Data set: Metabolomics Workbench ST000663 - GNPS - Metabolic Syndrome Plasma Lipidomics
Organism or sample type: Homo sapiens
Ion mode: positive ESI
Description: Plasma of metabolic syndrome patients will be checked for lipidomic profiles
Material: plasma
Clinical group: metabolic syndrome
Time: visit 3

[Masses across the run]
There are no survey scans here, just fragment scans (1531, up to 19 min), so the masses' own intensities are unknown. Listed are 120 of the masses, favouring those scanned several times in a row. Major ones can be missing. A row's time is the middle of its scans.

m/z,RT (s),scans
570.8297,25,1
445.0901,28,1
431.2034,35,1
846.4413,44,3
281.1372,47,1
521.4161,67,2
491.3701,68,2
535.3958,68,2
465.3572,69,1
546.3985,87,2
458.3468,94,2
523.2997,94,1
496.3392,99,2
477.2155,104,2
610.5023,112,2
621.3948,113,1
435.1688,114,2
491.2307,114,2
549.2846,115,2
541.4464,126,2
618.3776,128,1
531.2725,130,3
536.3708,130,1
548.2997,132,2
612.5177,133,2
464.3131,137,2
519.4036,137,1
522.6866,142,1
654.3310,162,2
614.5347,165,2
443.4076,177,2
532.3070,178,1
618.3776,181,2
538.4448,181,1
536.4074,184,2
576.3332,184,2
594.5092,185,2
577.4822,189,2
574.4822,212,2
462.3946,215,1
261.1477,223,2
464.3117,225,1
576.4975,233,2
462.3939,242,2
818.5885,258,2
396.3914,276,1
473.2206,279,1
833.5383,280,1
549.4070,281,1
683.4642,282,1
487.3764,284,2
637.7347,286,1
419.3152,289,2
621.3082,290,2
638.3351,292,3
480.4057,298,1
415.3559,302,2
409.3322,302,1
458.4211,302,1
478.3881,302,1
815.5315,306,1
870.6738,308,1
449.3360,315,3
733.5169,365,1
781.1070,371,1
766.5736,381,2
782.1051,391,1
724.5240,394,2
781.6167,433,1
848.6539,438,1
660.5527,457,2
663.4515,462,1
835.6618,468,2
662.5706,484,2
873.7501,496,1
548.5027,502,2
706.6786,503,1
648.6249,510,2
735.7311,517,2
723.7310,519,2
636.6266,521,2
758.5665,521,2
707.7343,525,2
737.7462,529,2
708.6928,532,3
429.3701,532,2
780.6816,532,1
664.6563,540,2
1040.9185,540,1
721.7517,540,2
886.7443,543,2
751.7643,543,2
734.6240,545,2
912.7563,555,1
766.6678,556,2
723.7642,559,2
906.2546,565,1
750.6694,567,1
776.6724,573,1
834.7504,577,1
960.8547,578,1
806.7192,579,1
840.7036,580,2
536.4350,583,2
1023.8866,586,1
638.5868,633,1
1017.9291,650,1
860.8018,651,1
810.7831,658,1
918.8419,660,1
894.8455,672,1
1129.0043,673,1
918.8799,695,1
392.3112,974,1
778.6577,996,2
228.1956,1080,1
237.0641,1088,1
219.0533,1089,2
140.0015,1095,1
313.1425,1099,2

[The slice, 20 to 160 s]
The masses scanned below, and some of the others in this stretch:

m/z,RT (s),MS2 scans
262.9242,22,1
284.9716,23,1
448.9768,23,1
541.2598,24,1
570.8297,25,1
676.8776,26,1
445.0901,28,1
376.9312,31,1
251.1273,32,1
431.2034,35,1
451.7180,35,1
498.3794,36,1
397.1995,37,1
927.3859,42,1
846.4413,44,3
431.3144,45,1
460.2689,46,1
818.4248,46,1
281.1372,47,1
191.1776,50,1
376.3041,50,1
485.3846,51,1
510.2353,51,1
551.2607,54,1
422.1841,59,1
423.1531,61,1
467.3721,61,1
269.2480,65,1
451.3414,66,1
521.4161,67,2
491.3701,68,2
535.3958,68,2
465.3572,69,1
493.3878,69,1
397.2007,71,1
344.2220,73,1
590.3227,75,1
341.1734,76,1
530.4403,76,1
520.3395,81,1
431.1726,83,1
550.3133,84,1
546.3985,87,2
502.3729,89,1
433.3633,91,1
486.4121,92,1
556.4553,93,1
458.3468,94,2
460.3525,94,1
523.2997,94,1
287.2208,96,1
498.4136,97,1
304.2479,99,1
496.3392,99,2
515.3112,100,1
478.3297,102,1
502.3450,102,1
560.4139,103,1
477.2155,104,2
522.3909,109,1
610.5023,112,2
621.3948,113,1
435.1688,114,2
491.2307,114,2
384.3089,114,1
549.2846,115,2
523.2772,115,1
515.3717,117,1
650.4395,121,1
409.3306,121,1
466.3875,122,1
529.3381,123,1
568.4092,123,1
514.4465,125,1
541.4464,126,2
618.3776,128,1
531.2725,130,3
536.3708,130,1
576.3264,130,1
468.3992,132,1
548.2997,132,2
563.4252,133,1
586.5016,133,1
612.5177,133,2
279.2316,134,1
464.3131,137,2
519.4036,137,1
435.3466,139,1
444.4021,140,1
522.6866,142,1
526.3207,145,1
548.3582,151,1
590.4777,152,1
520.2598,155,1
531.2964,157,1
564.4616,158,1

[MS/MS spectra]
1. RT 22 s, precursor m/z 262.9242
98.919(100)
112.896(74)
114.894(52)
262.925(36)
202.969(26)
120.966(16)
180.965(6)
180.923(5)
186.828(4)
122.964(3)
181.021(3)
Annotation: Likely inorganic or metal-containing ion.

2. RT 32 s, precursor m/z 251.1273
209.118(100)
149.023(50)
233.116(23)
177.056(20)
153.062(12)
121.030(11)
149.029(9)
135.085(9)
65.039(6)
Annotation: Likely formula C14H18O4 ([M+H]+, ion C14H19O4+).
Peaks: 233.116 = C14H17O3+ (H2O lost); 209.118 = C12H17O3+ (C2H2O lost); 177.056 = C10H9O3+ (C4H10O lost); 149.023 = C8H5O3+; 121.030 = C7H5O2+; 65.039 = C5H5+

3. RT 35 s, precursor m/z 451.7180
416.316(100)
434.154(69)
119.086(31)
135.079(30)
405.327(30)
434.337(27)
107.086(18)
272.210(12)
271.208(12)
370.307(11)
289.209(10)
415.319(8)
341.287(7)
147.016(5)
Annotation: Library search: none. No confident formula. Small ions: 119.086 C9H11+, 107.086 C8H11+.

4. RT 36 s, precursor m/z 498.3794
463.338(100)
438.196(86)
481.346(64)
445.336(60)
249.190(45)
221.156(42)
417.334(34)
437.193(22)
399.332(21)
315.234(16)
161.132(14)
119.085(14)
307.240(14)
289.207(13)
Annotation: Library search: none. No confident formula. Small ions: 161.132 C12H17+, 119.085 C9H11+.

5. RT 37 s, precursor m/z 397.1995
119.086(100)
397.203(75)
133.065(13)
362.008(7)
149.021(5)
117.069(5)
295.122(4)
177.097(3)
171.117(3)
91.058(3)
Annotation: Ion formula C24H29O5+; adduct and structure open.
Chance of each structure for C24H30O6 [M+H-H2O]+: Dimethyldibenzylidene sorbitol, Cc1ccc(C2OC3COC(c4ccc(C)c(C)c4)OC3C(C(O)CO)O2)cc1C, p=0.21; Cc1ccc(C)c(C2OC3COC(c4cc(C)ccc4C)OC3C(C(O)CO)O2)c1, p=0.07; not listed, p=0.72
Peaks: 397.203 = C24H29O5+ (precursor); 133.065 = C9H9O+; 119.086 = C9H11+; 117.069 = C9H9+

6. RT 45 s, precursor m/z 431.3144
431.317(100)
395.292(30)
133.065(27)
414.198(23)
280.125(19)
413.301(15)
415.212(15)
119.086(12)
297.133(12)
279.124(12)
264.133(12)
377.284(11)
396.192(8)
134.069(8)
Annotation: [M+H]+ of C27H42O4, probably CC(CCCC(C)C1CCC2C3C(O)CC4=CC(=O)CCC4(C)C3CCC12C)C(=O)O.

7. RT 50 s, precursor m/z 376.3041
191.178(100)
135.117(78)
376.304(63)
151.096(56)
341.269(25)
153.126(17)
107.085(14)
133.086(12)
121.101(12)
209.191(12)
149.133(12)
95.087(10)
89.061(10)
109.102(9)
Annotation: Tentative composition C20H42NO5+.
Peaks: 376.304 = C20H42NO5+ (precursor); 341.269 = C20H37O4+ (H2O + NH3 lost); 191.178 = C14H23+; 153.126 = C10H17O+; 151.096 = C6H15O4+; 149.133 = C11H17+; 135.117 = C10H15+; 121.101 = C9H13+; 109.102 = C8H13+; 107.085 = C8H11+

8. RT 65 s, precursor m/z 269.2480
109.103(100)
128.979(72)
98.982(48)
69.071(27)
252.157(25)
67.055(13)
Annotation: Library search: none. No confident formula. Small ions: 69.071 C5H9+, 67.055 C5H7+.

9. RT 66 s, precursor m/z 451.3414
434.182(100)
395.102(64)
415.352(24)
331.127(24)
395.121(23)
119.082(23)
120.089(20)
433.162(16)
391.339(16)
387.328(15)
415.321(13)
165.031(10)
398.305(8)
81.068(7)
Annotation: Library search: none. No confident formula. Mass differences fit 2 H2O to 415.321, CH2O2 + H2O to 387.328.

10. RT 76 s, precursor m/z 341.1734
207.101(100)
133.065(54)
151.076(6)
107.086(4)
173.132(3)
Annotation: Tentative composition C21H25O4+.
Peaks: 207.101 = C12H15O3+; 151.076 = C9H11O2+; 133.065 = C9H9O+; 107.086 = C8H11+

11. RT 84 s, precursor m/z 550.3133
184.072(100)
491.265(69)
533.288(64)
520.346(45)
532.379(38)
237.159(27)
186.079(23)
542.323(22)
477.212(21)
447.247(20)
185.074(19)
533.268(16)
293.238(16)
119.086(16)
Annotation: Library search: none. No confident formula. Mass differences fit NH3 to 533.288. Small ions: 119.086 C9H11+.

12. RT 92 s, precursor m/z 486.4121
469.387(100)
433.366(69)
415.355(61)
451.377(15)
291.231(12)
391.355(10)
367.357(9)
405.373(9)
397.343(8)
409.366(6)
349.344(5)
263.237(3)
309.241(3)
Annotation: Tentative composition C28H56NO5+. This ion alone may not settle the call.
Peaks: 469.387 = C28H53O5+ (NH3 lost); 451.377 = C28H51O4+ (H2O + NH3 lost); 433.366 = C28H49O3+ (2 H2O + NH3 lost); 415.355 = C28H47O2+; 409.366 = C26H49O3+ (C2H7NO2 lost); 405.373 = C27H49O2+; 391.355 = C26H47O2+; 367.357 = C24H47O2+

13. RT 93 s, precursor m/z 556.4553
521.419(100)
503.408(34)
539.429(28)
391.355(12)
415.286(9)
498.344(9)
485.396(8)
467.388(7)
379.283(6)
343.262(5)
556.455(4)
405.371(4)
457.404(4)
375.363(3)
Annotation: Tentative composition C32H62NO6+.
Chance of each structure for C32H58O6 [M+NH4]+: 13,20-dioxodotriacontanedioic acid, O=C(O)CCCCCCCCCCCC(=O)CCCCCCC(=O)CCCCCCCCCCCC(=O)O, p=0.34; not listed, p=0.66
Peaks: 556.455 = C32H62NO6+ (precursor); 539.429 = C32H59O6+ (NH3 lost); 521.419 = C32H57O5+ (H2O + NH3 lost); 503.408 = C32H55O4+ (2 H2O + NH3 lost); 485.396 = C32H53O3+; 467.388 = C32H51O2+; 405.371 = C27H49O2+; 391.355 = C26H47O2+

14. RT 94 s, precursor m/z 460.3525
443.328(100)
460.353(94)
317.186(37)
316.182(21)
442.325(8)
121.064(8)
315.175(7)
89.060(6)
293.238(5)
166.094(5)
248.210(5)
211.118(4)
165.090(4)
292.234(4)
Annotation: Ion formula C27H46N3O3+; adduct and structure open.
Peaks: 460.353 = C27H46N3O3+ (precursor); 443.328 = C27H43N2O3+ (NH3 lost); 317.186 = C18H25N2O3+

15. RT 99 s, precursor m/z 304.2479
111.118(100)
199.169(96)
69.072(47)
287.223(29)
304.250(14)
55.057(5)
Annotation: [M+NH4]+ of C16H30O4, probably 2,2,4-Trimethyl-1,3-pentadienol diisobutyrate, CC(C)C(=O)OCC(C)(C)C(OC(=O)C(C)C)C(C)C. Likely class: Carboxylic acids and derivatives.
Chance of each structure for C16H30O4 [M+NH4]+: 2,2,4-Trimethyl-1,3-pentadienol diisobutyrate, CC(C)C(=O)OCC(C)(C)C(OC(=O)C(C)C)C(C)C, p=0.89; not listed, p=0.11
Peaks: 304.250 = C16H34NO4+ (precursor); 287.223 = C16H31O4+ (NH3 lost); 199.169 = C12H23O2+; 111.118 = C8H15+

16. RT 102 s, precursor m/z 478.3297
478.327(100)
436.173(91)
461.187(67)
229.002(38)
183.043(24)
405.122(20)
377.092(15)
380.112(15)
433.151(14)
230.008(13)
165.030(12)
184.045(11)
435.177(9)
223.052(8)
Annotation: Tentative composition C24H49NO6P+. This ion alone may not settle the call.

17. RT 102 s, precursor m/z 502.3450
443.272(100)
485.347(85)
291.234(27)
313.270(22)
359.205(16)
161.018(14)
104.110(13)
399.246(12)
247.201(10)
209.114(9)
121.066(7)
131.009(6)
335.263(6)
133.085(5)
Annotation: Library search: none. No confident formula. Mass differences fit C3H9N to 443.272. Small ions: 121.066 C8H9O+.

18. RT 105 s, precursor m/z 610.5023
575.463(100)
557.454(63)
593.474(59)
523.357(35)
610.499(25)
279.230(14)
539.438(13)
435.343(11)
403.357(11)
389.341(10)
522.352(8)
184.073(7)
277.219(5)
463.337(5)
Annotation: Tentative composition C36H68NO6+. This ion alone may not settle the call.

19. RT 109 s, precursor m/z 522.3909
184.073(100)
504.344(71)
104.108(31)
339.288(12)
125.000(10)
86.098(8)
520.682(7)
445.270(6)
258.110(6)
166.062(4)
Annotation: A weak lead: LPC O-19:1, C27H56NO6P, [M+H]+.
Peaks: 339.288 = C21H39O3+; 258.110 = C8H21NO6P+; 184.073 = C5H15NO4P+; 125.000 = C2H6O4P+; 104.108 = C5H14NO+; 86.098 = C5H12N+

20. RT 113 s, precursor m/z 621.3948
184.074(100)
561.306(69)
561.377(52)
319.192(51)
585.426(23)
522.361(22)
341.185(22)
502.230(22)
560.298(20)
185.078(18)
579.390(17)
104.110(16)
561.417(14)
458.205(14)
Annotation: Tentative composition C31H59NO9P+. What was isolated is the M+1 isotope of that ion.

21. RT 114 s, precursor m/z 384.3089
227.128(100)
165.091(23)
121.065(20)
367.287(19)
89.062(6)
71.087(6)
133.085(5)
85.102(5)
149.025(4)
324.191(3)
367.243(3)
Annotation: Likely formula C22H38O4 ([M+NH4]+, ion C22H42NO4+).
Chance of each structure for C22H38O4 [M+NH4]+: 2-[2-(2-decoxyethoxy)ethoxy]ethoxybenzene, CCCCCCCCCCOCCOCCOCCOc1ccccc1, p=0.11; not listed, p=0.89
Peaks: 367.287 = C22H39O4+ (NH3 lost); 227.128 = C12H19O4+; 165.091 = C10H13O2+; 121.065 = C8H9O+; 85.102 = C6H13+

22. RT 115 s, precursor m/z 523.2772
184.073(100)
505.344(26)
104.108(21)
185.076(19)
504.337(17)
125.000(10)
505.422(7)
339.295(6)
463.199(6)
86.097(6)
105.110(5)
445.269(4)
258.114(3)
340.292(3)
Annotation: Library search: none. No confident formula. Small ions: 104.108 C5H14NO+, 86.097 C5H12N+. Commonly read as 104.108 (choline), though other structures fit.

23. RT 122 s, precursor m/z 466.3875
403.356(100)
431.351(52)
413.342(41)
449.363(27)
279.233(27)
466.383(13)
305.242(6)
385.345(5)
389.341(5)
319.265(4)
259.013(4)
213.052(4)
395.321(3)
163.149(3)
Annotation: Ion formula C28H52NO4+; adduct and structure open.
Peaks: 449.363 = C28H49O4+ (NH3 lost); 431.351 = C28H47O3+ (H2O + NH3 lost); 413.342 = C28H45O2+ (2 H2O + NH3 lost); 403.356 = C27H47O2+ (CH5NO2 lost); 389.341 = C26H45O2+ (C2H7NO2 lost); 385.345 = C27H45O+; 319.265 = C21H35O2+; 279.233 = C18H31O2+

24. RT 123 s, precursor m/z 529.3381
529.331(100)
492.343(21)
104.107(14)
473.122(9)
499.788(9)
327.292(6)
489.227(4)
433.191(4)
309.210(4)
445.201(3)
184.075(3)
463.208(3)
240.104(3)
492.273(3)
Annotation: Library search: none. No confident formula. Small ions: 104.107 C5H14NO+. Commonly read as 104.107 (choline), though other structures fit.

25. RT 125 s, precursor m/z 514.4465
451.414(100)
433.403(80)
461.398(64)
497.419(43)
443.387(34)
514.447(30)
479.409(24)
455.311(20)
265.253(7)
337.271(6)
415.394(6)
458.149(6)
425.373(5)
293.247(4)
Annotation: Likely formula C30H56O5 ([M+NH4]+, ion C30H60NO5+).
Peaks: 514.447 = C30H60NO5+ (precursor); 497.419 = C30H57O5+ (NH3 lost); 479.409 = C30H55O4+ (H2O + NH3 lost); 461.398 = C30H53O3+ (2 H2O + NH3 lost); 451.414 = C29H55O3+ (CH5NO2 lost); 443.387 = C30H51O2+; 433.403 = C29H53O2+; 415.394 = C29H51O+; 265.253 = C18H33O+

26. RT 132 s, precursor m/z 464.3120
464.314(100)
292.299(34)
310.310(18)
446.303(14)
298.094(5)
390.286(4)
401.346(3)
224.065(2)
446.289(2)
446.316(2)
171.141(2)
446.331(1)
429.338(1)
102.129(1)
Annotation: [M+H]+ of LPE O-18:2, C23H46NO6P.
Peaks: 464.314 = C23H47NO6P+ (precursor); 446.303 = C23H45NO5P+ (H2O lost); 310.310 = C20H40NO+; 292.299 = C20H38N+

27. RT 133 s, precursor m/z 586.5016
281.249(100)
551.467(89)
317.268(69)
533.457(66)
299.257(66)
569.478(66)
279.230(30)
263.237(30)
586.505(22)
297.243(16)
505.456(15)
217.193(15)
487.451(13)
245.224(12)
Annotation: Likely formula C34H64O6 ([M+NH4]+, ion C34H68NO6+).
Peaks: 586.505 = C34H68NO6+ (precursor); 569.478 = C34H65O6+ (NH3 lost); 551.467 = C34H63O5+ (H2O + NH3 lost); 533.457 = C34H61O4+ (2 H2O + NH3 lost); 487.451 = C33H59O2+; 317.268 = C18H37O4+; 299.257 = C18H35O3+; 297.243 = C18H33O3+; 281.249 = C18H33O2+; 279.230 = C18H31O2+; 263.237 = C18H31O+

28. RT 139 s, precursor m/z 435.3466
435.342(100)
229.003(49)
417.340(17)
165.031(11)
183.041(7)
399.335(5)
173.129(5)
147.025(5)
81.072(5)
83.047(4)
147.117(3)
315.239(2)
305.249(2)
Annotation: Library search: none. No confident formula. Mass differences fit H2O to 417.340. Small ions: 147.117 C11H15+.

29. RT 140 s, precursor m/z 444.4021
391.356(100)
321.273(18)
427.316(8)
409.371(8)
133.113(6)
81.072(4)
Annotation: Likely formula C26H50O4 ([M+NH4]+, ion C26H54NO4+). Likely class: Fatty Acyls.
Peaks: 409.371 = C26H49O3+ (H2O + NH3 lost); 391.356 = C26H47O2+ (2 H2O + NH3 lost)

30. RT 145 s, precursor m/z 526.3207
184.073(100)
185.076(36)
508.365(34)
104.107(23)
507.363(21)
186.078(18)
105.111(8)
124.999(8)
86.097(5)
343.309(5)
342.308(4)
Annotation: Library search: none. No confident formula. Small ions: 104.107 C5H14NO+, 86.097 C5H12N+. Commonly read as 104.107 (choline), though other structures fit.

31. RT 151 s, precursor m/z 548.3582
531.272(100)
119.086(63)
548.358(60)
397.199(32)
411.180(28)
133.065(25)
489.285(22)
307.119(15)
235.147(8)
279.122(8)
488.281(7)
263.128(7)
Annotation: Tentative composition C26H54NNaO7P+. What was isolated is the M+2 isotope of that ion.

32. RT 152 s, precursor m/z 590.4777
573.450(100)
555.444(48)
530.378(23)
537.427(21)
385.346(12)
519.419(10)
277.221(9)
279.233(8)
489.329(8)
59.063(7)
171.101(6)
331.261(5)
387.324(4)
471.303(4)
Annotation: Likely formula C36H60O5 ([M+NH4]+, ion C36H64NO5+).
Peaks: 573.450 = C36H61O5+ (NH3 lost); 555.444 = C36H59O4+ (H2O + NH3 lost); 537.427 = C36H57O3+ (2 H2O + NH3 lost); 519.419 = C36H55O2+; 387.324 = C26H43O2+; 385.346 = C27H45O+; 279.233 = C18H31O2+; 171.101 = C9H15O3+

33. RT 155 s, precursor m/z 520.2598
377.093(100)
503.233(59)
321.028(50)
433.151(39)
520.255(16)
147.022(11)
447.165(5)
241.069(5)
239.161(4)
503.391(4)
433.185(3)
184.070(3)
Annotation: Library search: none. No confident formula. Mass differences fit NH3 to 503.233.

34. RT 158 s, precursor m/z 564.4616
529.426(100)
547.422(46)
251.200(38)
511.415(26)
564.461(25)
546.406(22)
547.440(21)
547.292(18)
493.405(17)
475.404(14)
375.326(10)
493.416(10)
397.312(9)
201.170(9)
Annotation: Tentative composition C34H62NO5+.
Peaks: 564.461 = C34H62NO5+ (precursor); 547.440 = C34H59O5+ (NH3 lost); 529.426 = C34H57O4+ (H2O + NH3 lost); 511.415 = C34H55O3+ (2 H2O + NH3 lost); 493.405 = C34H53O2+; 475.404 = C30H53NO3+•; 375.326 = C25H43O2+; 251.200 = C16H27O2+

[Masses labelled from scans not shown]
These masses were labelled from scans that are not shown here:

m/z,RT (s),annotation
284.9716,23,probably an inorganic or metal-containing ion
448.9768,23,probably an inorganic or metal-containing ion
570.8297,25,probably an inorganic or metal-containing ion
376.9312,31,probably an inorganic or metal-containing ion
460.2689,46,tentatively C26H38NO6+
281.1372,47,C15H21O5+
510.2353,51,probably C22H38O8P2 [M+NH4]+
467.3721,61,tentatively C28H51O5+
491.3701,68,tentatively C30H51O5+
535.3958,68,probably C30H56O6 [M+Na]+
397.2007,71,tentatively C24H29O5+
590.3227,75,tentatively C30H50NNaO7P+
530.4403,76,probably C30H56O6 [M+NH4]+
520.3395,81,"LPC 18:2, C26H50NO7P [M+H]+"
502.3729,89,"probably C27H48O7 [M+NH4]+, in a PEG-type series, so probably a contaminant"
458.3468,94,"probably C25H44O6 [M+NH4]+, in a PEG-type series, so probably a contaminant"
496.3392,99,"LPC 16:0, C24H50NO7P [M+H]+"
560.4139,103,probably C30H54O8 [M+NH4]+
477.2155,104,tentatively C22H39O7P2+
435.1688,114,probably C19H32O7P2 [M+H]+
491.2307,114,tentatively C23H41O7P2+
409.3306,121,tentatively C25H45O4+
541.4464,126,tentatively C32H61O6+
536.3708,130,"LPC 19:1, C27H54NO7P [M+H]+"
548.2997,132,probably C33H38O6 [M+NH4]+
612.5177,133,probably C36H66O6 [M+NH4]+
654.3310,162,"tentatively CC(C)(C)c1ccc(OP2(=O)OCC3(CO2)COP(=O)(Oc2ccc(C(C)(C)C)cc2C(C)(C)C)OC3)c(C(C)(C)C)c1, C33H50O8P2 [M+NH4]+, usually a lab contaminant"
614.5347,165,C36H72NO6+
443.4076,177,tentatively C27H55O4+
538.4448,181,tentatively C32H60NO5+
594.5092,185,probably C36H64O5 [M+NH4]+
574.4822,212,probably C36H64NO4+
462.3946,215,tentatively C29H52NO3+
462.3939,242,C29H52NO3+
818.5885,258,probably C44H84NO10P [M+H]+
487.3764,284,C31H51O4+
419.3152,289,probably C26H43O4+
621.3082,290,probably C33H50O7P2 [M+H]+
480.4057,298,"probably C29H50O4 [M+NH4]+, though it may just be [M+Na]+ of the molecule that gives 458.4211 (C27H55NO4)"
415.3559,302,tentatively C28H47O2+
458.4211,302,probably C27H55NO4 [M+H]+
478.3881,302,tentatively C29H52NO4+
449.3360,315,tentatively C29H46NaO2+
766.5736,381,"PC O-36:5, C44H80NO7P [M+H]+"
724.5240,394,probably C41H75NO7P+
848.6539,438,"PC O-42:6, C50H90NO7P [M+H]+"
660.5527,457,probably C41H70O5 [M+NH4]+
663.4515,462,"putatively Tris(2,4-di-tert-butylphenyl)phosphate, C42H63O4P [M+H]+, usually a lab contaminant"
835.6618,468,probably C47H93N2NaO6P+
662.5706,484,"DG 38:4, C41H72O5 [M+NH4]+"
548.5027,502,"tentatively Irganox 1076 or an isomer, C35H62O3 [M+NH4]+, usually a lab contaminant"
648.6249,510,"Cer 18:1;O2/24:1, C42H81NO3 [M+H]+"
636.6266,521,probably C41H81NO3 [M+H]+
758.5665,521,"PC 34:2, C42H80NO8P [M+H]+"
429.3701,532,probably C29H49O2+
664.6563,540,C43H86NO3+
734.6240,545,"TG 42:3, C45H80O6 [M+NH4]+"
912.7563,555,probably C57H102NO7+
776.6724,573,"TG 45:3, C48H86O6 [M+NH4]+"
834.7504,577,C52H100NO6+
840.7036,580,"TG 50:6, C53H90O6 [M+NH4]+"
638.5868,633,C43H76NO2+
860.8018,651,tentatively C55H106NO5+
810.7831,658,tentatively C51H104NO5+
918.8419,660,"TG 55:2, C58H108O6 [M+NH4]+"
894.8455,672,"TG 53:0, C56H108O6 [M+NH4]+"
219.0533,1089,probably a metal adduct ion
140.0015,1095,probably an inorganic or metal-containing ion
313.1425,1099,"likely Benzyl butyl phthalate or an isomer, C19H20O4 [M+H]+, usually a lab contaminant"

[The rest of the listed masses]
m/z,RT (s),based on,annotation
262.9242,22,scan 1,probably an inorganic or metal-containing ion
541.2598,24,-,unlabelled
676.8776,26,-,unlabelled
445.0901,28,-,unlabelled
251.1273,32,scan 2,probably C14H18O4 [M+H]+
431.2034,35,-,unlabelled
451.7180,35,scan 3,unlabelled
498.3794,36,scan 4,unlabelled
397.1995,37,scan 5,C24H29O5+
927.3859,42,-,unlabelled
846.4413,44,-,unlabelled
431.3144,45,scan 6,"likely CC(CCCC(C)C1CCC2C3C(O)CC4=CC(=O)CCC4(C)C3CCC12C)C(=O)O, C27H42O4 [M+H]+"
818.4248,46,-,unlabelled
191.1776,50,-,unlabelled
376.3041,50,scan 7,tentatively C20H42NO5+
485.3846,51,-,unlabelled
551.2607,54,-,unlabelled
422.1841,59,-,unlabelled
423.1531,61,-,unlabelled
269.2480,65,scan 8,unlabelled
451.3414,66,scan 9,unlabelled
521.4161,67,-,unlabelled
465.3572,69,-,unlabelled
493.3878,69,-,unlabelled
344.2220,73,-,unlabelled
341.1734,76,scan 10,tentatively C21H25O4+
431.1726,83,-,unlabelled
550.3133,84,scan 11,unlabelled
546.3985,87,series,"likely an ethoxylated polymer, one of a series with steps of C2H4O"
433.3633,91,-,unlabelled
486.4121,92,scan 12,tentatively C28H56NO5+
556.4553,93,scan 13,tentatively C32H62NO6+
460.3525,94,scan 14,C27H46N3O3+
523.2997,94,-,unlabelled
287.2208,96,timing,"probably [M+H]+ of the molecule that gives 304.2479 (C16H30O4), usually a lab contaminant"
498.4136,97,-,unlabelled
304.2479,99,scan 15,"likely 2,2,4-Trimethyl-1,3-pentadienol diisobutyrate, C16H30O4 [M+NH4]+, usually a lab contaminant"
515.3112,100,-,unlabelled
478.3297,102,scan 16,tentatively C24H49NO6P+
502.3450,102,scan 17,unlabelled
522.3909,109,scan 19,"tentatively LPC O-19:1, C27H56NO6P [M+H]+"
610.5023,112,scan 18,tentatively C36H68NO6+
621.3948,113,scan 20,perhaps an isotope peak of C31H59NO9P+
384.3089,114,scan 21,probably C22H38O4 [M+NH4]+
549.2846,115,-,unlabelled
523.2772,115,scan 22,unlabelled
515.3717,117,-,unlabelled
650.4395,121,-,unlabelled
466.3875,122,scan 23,C28H52NO4+
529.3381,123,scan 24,unlabelled
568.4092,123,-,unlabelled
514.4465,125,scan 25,probably C30H56O5 [M+NH4]+
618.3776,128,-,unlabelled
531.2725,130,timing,probably [M+H]+ of the molecule that gives 548.2997 (C33H38O6)
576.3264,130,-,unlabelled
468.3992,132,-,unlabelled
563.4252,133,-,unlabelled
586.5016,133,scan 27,probably C34H64O6 [M+NH4]+
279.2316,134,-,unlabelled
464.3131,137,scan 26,"LPE O-18:2, C23H46NO6P [M+H]+"
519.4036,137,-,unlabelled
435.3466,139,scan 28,unlabelled
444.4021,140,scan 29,probably C26H50O4 [M+NH4]+
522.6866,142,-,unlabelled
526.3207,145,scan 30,unlabelled
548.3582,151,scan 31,perhaps an isotope peak of C26H54NNaO7P+
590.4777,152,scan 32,probably C36H60O5 [M+NH4]+
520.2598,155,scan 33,unlabelled
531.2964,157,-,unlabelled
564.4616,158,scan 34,tentatively C34H62NO5+
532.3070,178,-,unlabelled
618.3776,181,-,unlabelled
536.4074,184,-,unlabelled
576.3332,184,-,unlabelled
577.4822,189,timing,probably [M+H]+ of the molecule that gives 594.5092 (C36H64O5)
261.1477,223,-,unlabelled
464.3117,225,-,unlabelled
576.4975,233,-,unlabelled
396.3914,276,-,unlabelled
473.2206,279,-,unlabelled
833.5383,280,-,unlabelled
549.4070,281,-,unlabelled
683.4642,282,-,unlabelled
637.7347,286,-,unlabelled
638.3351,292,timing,probably [M+NH4]+ of the molecule that gives 621.3082 (C33H50O7P2)
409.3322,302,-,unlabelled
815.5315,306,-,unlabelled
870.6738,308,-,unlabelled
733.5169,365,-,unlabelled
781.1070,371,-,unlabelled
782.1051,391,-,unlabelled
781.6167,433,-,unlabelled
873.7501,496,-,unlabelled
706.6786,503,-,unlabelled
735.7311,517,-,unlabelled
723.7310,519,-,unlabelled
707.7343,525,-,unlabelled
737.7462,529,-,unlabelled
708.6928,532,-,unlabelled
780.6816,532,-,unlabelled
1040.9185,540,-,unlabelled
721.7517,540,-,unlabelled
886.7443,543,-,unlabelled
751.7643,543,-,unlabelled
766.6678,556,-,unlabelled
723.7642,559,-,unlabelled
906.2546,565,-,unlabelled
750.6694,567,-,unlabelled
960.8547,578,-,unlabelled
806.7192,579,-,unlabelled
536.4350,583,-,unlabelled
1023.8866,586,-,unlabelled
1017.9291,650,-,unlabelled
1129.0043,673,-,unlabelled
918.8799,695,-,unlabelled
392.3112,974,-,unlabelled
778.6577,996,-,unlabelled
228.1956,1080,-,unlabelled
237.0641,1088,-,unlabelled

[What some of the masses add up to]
- At 99 s, 2 masses probably come from one molecule, likely 2,2,4-Trimethyl-1,3-pentadienol diisobutyrate (C16H30O4), usually a lab contaminant: 304.2479 [M+NH4]+ and 287.2208 [M+H]+.
- At 132 s, 2 masses probably come from one molecule, C33H38O6: 548.2997 [M+NH4]+ and 531.2725 [M+H]+.
- At 185 s, 2 masses probably come from one molecule, C36H64O5: 594.5092 [M+NH4]+ and 577.4822 [M+H]+.
- At 290 s, 2 masses probably come from one molecule, C33H50O7P2: 621.3082 [M+H]+ and 638.3351 [M+NH4]+.